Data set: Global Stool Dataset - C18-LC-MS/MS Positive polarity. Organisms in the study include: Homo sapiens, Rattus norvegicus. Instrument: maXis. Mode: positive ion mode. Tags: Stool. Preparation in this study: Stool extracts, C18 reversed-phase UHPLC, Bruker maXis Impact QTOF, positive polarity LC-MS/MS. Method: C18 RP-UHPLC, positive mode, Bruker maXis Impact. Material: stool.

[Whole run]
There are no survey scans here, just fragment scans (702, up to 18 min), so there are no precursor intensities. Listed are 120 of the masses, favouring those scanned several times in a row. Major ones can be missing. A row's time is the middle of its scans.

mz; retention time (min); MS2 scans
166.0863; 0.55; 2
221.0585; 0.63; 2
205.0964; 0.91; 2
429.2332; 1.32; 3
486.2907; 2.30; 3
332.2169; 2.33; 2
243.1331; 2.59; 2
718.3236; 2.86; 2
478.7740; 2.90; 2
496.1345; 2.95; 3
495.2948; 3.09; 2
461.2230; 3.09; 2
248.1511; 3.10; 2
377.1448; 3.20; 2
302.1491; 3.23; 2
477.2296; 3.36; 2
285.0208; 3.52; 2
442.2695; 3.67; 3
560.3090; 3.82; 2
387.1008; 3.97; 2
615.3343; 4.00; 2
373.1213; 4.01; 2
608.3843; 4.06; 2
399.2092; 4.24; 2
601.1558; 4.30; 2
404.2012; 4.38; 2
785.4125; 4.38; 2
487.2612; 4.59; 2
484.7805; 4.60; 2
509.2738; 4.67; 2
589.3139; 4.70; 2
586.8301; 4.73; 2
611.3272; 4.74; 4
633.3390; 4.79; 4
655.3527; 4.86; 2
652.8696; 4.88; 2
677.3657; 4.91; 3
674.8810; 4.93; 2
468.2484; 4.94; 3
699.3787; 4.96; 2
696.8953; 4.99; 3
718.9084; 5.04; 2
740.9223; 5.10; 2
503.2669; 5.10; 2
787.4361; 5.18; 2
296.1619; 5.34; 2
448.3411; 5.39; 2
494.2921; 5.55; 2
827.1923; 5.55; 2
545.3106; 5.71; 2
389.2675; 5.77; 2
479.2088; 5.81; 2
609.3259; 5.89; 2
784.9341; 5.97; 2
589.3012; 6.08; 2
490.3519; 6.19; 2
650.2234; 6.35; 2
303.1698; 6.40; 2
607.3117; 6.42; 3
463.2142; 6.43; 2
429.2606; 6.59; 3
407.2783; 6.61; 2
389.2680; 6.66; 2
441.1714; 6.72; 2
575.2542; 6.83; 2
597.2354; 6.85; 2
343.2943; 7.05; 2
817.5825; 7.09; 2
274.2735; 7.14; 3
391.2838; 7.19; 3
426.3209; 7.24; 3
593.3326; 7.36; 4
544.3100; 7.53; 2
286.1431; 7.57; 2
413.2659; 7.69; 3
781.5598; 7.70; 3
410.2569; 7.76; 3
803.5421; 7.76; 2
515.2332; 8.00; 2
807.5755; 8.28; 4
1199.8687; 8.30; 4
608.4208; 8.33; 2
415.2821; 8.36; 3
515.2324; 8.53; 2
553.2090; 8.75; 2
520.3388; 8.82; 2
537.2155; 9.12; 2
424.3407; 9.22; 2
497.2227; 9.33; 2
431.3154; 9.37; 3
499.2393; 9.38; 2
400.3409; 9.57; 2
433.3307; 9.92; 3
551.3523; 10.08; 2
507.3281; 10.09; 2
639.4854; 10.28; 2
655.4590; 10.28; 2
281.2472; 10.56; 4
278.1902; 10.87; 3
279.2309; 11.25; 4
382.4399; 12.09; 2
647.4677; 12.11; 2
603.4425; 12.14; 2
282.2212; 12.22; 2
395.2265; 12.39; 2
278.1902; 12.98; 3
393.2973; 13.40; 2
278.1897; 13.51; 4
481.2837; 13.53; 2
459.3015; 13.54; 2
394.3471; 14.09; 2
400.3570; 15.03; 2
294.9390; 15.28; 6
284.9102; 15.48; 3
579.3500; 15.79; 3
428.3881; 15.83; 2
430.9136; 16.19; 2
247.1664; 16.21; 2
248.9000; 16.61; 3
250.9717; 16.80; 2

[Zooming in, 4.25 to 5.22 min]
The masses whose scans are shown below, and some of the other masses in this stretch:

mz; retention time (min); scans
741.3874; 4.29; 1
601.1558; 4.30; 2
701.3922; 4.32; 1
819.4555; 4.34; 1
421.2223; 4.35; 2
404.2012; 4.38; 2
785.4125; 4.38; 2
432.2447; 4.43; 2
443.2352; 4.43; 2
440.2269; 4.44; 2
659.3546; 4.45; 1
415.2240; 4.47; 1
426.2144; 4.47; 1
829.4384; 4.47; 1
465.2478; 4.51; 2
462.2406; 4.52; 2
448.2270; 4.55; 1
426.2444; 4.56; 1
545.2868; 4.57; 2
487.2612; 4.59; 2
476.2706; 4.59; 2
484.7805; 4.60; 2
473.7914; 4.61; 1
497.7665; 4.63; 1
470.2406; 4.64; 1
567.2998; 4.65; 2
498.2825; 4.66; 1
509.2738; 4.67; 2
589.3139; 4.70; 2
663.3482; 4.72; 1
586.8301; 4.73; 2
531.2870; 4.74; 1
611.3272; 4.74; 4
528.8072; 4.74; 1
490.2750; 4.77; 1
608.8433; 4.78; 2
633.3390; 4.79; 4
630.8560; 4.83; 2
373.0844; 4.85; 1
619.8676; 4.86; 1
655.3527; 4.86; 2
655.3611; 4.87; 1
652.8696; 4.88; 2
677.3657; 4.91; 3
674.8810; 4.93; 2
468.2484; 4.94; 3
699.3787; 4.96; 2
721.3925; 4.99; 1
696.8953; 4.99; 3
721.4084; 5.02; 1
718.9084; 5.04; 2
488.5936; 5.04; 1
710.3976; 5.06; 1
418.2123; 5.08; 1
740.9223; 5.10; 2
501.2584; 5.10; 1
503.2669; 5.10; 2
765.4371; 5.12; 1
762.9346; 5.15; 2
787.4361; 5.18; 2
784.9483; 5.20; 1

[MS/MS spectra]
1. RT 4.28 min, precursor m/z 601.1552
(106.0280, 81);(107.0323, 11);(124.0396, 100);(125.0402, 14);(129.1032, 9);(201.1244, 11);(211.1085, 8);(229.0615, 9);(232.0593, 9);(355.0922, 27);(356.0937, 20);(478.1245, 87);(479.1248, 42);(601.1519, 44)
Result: [M+H]+ of C30H24N4O10; probably Nicofuranose, O=C(OCC1OC(O)(COC(=O)c2cccnc2)C(OC(=O)c2cccnc2)C1OC(=O)c1cccnc1)c1cccnc1 or a near isomer. (p = 0.71). Class: Carboxylic acids and derivatives.
Possible structures for C30H24N4O10 [M+H]+ (probability): Nicofuranose, O=C(OCC1OC(O)(COC(=O)c2cccnc2)C(OC(=O)c2cccnc2)C1OC(=O)c1cccnc1)c1cccnc1: 36%; O=C(OC1C(O)C(O)C(OC(=O)c2cccnc2)C(OC(=O)c2cccnc2)C1OC(=O)c1cccnc1)c1cccnc1: 8%; O=C(OCC1OC(OC(=O)c2cccnc2)C(OC(=O)c2cccnc2)C(OC(=O)c2cccnc2)C1O)c1cccnc1 (in silico): 3%; O=C(OCC1OC(OC(=O)c2cccnc2)C(O)C(OC(=O)c2cccnc2)C1OC(=O)c1cccnc1)c1cccnc1 (in silico): 3%; other: 50%
Assigned peaks: 106.0280 C6H4NO+; 124.0396 C6H6NO2+; 201.1244 C12H15N3+•; 232.0593 C12H10NO4+; 355.0922 C18H15N2O6+; 479.1248 C28H19N2O6+; 601.1519 C30H25N4O10+ (precursor)

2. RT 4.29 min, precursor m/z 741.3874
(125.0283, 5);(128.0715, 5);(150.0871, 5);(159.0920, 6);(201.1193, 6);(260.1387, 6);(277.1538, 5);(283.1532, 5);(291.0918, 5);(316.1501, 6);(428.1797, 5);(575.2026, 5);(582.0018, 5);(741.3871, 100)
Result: Tentatively CCC(C)C(NC(=O)C1CCCN1C(=O)CNC(=O)C1CCCN1C(=O)C(N)Cc1ccccc1)C(=O)N1CCCC1C(=O)NC(CC(N)=O)C(=O)O or a related isomer (C36H52N8O9, [M+H]+). A better scan would help confirm this. (p = 0.57).
Assigned peaks: 150.0871 C4H12N3O3+; 159.0920 C10H11N2+; 260.1387 C14H18N3O2+; 277.1538 C15H21N2O3+; 428.1797 C22H26N3O6+; 741.3871 C36H53N8O9+ (precursor)

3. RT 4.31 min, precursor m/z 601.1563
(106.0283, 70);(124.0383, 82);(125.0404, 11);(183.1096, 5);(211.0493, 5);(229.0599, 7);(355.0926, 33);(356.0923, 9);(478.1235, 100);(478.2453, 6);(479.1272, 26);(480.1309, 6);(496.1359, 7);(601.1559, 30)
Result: [M+H]+ of C30H24N4O10; probably Nicofuranose, O=C(OCC1OC(O)(COC(=O)c2cccnc2)C(OC(=O)c2cccnc2)C1OC(=O)c1cccnc1)c1cccnc1 or a near isomer. (p = 0.72). Class: Carboxylic acids and derivatives.
Possible structures for C30H24N4O10 [M+H]+ (probability): Nicofuranose, O=C(OCC1OC(O)(COC(=O)c2cccnc2)C(OC(=O)c2cccnc2)C1OC(=O)c1cccnc1)c1cccnc1: 36%; O=C(OC1C(O)C(O)C(OC(=O)c2cccnc2)C(OC(=O)c2cccnc2)C1OC(=O)c1cccnc1)c1cccnc1: 8%; O=C(OCC1OC(OC(=O)c2cccnc2)C(OC(=O)c2cccnc2)C(OC(=O)c2cccnc2)C1O)c1cccnc1 (in silico): 3%; O=C(OCC1OC(OC(=O)c2cccnc2)C(O)C(OC(=O)c2cccnc2)C1OC(=O)c1cccnc1)c1cccnc1 (in silico): 3%; other: 50%
Assigned peaks: 106.0283 C6H4NO+; 124.0383 C6H6NO2+; 211.0493 C12H7N2O2+; 229.0599 C12H9N2O3+; 355.0926 C18H15N2O6+; 356.0923 C22H14NO4+; 478.1235 C24H20N3O8+; 601.1559 C30H25N4O10+ (precursor)

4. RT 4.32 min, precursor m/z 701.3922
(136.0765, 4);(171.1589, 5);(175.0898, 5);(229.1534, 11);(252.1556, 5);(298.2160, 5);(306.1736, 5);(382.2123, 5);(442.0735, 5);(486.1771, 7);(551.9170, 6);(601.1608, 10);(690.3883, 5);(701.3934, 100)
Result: Ion formula probably C30H62NaO16+. A better scan would help confirm this.

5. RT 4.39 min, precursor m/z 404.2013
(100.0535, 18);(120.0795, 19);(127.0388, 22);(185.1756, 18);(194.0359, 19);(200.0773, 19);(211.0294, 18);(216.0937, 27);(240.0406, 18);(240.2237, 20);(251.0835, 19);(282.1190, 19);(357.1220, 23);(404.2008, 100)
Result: Reads as calcium adduct ion (CaC17H36N2O4S+). (p = 0.59)

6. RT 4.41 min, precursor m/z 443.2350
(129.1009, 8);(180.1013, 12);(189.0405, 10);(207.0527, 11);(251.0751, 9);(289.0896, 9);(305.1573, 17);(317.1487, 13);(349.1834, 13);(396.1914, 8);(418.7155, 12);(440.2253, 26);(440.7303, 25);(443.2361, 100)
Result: No confident match or formula.

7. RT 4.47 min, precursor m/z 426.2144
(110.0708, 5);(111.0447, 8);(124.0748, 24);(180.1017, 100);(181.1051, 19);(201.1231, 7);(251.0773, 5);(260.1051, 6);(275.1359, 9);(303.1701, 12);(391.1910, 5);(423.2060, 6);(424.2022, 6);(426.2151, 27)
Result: Ion formula probably C22H28N5O4+. (p = 0.66).
Possible structures for C22H27N5O4 [M+H]+ (probability): Losoxantrone, O=C1c2c(O)cccc2-c2nn(CCNCCO)c3ccc(NCCNCCO)c1c23: 22%; other: 78%
Assigned peaks: 110.0708 C5H8N3+; 124.0748 C7H10NO+; 180.1017 C10H14NO2+; 201.1231 C9H17N2O3+; 251.0773 C10H11N4O4+; 260.1051 C18H14NO+; 303.1701 C17H23N2O3+; 426.2151 C22H28N5O4+ (precursor)

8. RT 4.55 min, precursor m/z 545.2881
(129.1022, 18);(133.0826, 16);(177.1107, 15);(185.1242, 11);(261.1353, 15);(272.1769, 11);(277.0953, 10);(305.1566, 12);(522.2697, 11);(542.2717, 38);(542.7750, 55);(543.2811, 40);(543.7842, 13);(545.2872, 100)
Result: Small ions: 129.1022 C6H13N2O+.

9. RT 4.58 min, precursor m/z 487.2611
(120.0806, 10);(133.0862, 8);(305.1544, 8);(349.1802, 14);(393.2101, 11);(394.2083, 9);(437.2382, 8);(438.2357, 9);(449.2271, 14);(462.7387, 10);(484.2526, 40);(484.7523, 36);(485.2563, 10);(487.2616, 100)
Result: Small ions: 133.0862 C6H13O3+, 120.0806 C8H10N+. Often a marker: 133.0862 (polyethylene glycol unit), 120.0806 (phenylalanine immonium); isomers are possible.

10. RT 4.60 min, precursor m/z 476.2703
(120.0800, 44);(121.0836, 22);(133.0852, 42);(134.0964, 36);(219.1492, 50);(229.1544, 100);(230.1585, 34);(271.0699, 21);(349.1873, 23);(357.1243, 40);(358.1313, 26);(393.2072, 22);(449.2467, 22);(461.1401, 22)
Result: Small ions: 134.0964 C9H12N+, 120.0800 C8H10N+. Often a marker: 120.0800 (phenylalanine immonium); isomers are possible.

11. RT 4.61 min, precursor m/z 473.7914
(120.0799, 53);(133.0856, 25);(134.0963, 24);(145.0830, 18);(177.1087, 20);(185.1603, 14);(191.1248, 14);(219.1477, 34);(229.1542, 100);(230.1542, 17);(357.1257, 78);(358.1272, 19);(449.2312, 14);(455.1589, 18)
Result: Small ions: 134.0963 C9H12N+, 120.0799 C8H10N+. Often a marker: 120.0799 (phenylalanine immonium); isomers are possible.

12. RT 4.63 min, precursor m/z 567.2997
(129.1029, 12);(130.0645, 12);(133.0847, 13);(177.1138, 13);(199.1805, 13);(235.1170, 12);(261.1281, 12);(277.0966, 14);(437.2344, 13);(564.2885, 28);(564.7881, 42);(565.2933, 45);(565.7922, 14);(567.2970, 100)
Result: Small ions: 130.0645 C9H8N+. Often a marker: 130.0645 (indole methylene); isomers are possible.

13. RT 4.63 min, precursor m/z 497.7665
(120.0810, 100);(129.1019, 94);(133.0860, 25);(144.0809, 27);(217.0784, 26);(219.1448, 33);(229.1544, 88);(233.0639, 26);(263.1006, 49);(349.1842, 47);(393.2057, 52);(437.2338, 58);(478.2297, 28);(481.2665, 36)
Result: Small ions: 144.0809 C10H10N+, 133.0860 C6H13O3+, 120.0810 C8H10N+. Often a marker: 133.0860 (polyethylene glycol unit), 120.0810 (phenylalanine immonium); isomers are possible.

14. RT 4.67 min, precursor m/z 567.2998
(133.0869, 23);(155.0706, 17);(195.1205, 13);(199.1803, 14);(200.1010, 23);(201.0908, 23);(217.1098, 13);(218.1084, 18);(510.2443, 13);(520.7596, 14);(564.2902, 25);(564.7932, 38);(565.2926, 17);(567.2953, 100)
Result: Small ions: 155.0706 C8H11O3+.

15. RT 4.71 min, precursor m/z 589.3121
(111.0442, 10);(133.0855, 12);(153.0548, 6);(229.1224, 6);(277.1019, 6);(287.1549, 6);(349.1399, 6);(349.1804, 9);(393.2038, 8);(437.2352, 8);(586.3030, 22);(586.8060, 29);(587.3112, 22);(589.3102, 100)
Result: Small ions: 153.0548 C8H9O3+, 111.0442 C6H7O2+.

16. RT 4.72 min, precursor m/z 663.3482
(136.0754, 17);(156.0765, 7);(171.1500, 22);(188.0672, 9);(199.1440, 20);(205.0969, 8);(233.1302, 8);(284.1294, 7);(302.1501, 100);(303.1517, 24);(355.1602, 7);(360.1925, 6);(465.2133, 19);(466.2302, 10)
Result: C35H47N6O7+; most likely C35H46N6O7 as [M+H]+. No structure assigned. (p = 0.79).
Possible structures for C35H46N6O7 [M+H]+ (probability): Tynorphin, CC(C)C(N)C(=O)NC(C(=O)NC(Cc1ccc(O)cc1)C(=O)N1CCCC1C(=O)NC(Cc1c[nH]c2ccccc12)C(=O)O)C(C)C: 45%; other: 55%
Assigned peaks: 136.0754 C8H10NO+; 156.0765 C6H10N3O2+; 199.1440 C10H19N2O2+; 205.0969 C11H13N2O2+; 355.1602 C15H23N4O6+; 465.2133 C25H29N4O5+

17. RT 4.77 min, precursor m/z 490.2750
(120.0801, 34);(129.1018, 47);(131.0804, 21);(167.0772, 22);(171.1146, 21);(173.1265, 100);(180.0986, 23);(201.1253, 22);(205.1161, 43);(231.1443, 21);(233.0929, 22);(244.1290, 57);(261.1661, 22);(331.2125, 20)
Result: Small ions: 131.0804 C5H11N2O2+, 120.0801 C8H10N+. Often a marker: 120.0801 (phenylalanine immonium); isomers are possible.

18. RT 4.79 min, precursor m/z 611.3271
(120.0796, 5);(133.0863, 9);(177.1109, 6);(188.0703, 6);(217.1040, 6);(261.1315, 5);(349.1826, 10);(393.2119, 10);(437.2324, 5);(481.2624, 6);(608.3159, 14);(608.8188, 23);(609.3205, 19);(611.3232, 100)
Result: Small ions: 133.0863 C6H13O3+, 120.0796 C8H10N+. Often a marker: 133.0863 (polyethylene glycol unit), 120.0796 (phenylalanine immonium); isomers are possible.

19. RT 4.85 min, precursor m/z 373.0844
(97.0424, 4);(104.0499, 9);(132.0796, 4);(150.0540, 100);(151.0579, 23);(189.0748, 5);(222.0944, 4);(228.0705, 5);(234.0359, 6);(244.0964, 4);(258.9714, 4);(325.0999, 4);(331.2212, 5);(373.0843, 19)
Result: Tentatively O=C1NC(=O)C(Cc2ccc(OCCc3ccc(C(=O)O)cn3)cc2)S1 (C18H16N2O5S, [M+H]+). (p = 0.55).
Possible structures for C18H16N2O5S [M+H]+ (probability): O=C1NC(=O)C(Cc2ccc(OCCc3ccc(C(=O)O)cn3)cc2)S1: 55%; other: 45%
Assigned peaks: 104.0499 C7H6N+; 132.0796 C9H10N+; 150.0540 C8H8NO2+; 234.0359 C15H8NS+; 244.0964 C14H14NO3+; 373.0843 C18H17N2O5S+ (precursor)

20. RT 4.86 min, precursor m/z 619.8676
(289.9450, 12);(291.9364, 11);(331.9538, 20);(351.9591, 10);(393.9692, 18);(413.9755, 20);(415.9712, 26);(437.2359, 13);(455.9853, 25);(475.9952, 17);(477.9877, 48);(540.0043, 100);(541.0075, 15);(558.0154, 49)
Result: Reads as inorganic or metal-containing ion. (p = 0.80)

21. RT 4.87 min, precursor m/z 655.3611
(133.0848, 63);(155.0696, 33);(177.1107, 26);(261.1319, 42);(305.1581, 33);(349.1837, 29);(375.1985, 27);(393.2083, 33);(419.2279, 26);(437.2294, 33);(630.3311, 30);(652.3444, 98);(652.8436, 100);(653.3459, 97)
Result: Not annotated.

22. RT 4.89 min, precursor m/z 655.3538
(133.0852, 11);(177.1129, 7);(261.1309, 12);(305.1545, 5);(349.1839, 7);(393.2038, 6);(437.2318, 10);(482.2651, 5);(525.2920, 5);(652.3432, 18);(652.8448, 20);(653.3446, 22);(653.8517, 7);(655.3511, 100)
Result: Not annotated.

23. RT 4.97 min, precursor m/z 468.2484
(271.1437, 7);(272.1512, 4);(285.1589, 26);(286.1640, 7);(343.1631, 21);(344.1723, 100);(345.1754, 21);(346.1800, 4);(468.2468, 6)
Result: Ion formula probably C26H34N3O5+. May be an in-source fragment. (p = 0.83).
Assigned peaks: 271.1437 C16H19N2O2+; 285.1589 C17H21N2O2+; 343.1631 C19H23N2O4+; 344.1723 C19H24N2O4+•; 468.2468 C26H34N3O5+ (precursor)

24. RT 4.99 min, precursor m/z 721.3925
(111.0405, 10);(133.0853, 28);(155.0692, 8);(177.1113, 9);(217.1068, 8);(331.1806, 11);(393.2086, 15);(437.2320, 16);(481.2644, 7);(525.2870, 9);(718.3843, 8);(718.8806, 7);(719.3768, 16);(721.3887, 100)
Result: Ion formula probably C43H53N4O6+. A better scan would help confirm this. (p = 0.64).
Assigned peaks: 155.0692 C8H11O3+; 331.1806 C22H23N2O+; 481.2644 C35H33N2+; 721.3887 C43H53N4O6+ (precursor)

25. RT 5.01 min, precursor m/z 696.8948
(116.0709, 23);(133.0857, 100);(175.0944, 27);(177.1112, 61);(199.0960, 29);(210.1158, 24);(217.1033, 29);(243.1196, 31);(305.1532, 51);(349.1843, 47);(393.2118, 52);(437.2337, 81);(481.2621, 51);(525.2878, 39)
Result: Small ions: 133.0857 C6H13O3+, 116.0709 C5H10NO2+. Often a marker: 133.0857 (polyethylene glycol unit); isomers are possible.

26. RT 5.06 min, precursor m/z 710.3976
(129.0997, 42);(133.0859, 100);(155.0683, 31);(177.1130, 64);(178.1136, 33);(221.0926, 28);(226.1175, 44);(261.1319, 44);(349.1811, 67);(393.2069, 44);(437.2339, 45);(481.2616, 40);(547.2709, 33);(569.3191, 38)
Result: Small ions: 133.0859 C6H13O3+. Often a marker: 133.0859 (polyethylene glycol unit); isomers are possible.

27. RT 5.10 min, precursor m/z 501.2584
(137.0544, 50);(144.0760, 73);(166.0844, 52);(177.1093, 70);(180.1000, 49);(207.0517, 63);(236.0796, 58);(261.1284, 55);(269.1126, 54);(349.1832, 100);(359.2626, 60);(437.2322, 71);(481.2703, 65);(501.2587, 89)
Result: Ion formula probably C23H43NaO8P+. This ion alone may not settle the call.

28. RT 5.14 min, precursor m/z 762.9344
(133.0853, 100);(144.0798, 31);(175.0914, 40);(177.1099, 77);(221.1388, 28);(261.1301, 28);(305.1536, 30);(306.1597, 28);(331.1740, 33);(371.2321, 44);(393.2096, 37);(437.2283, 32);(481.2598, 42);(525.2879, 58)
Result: Small ions: 144.0798 C10H10N+.

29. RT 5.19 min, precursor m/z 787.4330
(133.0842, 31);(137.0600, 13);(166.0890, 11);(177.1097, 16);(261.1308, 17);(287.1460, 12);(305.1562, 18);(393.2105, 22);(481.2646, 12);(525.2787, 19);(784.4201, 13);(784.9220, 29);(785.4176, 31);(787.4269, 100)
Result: Small ions: 137.0600 C8H9O2+.

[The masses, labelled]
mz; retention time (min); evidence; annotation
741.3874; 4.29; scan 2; tentatively CCC(C)C(NC(=O)C1CCCN1C(=O)CNC(=O)C1CCCN1C(=O)C(N)Cc1ccccc1)C(=O)N1CCCC1C(=O)NC(CC(N)=O)C(=O)O or an isomer, C36H52N8O9 [M+H]+
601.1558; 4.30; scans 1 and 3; likely Nicofuranose or an isomer, C30H24N4O10 [M+H]+
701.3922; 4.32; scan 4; tentatively C30H62NaO16+
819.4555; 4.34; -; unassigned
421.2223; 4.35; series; likely an ethoxylated polymer, in a series with steps of C2H4O
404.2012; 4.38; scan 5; probably a calcium adduct ion, in a PEG-type series, so probably a contaminant
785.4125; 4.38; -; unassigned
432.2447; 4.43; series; likely an ethoxylated polymer, in a series with steps of C2H4O
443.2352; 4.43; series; likely an ethoxylated polymer, in a series with steps of C2H4O
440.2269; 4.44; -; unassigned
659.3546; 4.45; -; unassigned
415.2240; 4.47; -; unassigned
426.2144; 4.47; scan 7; tentatively C22H28N5O4+
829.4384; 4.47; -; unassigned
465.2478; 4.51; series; likely an ethoxylated polymer, in a series with steps of C2H4O
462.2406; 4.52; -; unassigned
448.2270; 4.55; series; likely an ethoxylated polymer, in a series with steps of C2H4O
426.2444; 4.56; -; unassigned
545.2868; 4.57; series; likely an ethoxylated polymer, in a series with steps of C2H4O
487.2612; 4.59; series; likely an ethoxylated polymer, in a series with steps of C2H4O
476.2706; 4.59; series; likely an ethoxylated polymer, in a series with steps of C2H4O
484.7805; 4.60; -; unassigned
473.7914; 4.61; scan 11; unassigned
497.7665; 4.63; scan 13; unassigned
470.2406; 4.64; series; likely an ethoxylated polymer, in a series with steps of C2H4O
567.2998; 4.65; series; likely an ethoxylated polymer, in a series with steps of C2H4O
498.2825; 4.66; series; likely an ethoxylated polymer, in a series with steps of C2H4O
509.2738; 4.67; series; likely an ethoxylated polymer, in a series with steps of C2H4O
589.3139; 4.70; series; likely an ethoxylated polymer, in a series with steps of C2H4O
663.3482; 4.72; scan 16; probably C35H46N6O7 [M+H]+
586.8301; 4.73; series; likely an ethoxylated polymer, in a series with steps of C2H4O
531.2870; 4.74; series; likely an ethoxylated polymer, in a series with steps of C2H4O
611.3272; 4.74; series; likely an ethoxylated polymer, in a series with steps of C2H4O
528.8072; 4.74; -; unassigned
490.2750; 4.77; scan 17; unassigned
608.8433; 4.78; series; likely an ethoxylated polymer, in a series with steps of C2H4O
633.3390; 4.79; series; likely an ethoxylated polymer, in a series with steps of C2H4O
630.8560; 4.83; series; likely an ethoxylated polymer, in a series with steps of C2H4O
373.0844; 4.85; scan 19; tentatively O=C1NC(=O)C(Cc2ccc(OCCc3ccc(C(=O)O)cn3)cc2)S1, C18H16N2O5S [M+H]+
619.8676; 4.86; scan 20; probably an inorganic or metal-containing ion
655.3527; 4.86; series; likely an ethoxylated polymer, in a series with steps of C2H4O
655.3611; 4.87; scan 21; unassigned
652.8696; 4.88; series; likely an ethoxylated polymer, in a series with steps of C2H4O
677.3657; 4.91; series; likely an ethoxylated polymer, in a series with steps of C2H4O
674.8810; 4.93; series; likely an ethoxylated polymer, in a series with steps of C2H4O
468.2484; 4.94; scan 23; tentatively C26H34N3O5+
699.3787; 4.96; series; likely an ethoxylated polymer, in a series with steps of C2H4O
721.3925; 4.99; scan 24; tentatively C43H53N4O6+
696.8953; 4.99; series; likely an ethoxylated polymer, in a series with steps of C2H4O
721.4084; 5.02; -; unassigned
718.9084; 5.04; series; likely an ethoxylated polymer, in a series with steps of C2H4O
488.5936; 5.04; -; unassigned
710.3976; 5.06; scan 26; unassigned
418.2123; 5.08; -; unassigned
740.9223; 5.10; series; likely an ethoxylated polymer, in a series with steps of C2H4O
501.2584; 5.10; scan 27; tentatively C23H43NaO8P+, in a PEG-type series, so probably a contaminant
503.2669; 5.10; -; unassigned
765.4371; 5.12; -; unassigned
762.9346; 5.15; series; likely an ethoxylated polymer, in a series with steps of C2H4O
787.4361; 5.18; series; likely an ethoxylated polymer, in a series with steps of C2H4O
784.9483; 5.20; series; likely an ethoxylated polymer, in a series with steps of C2H4O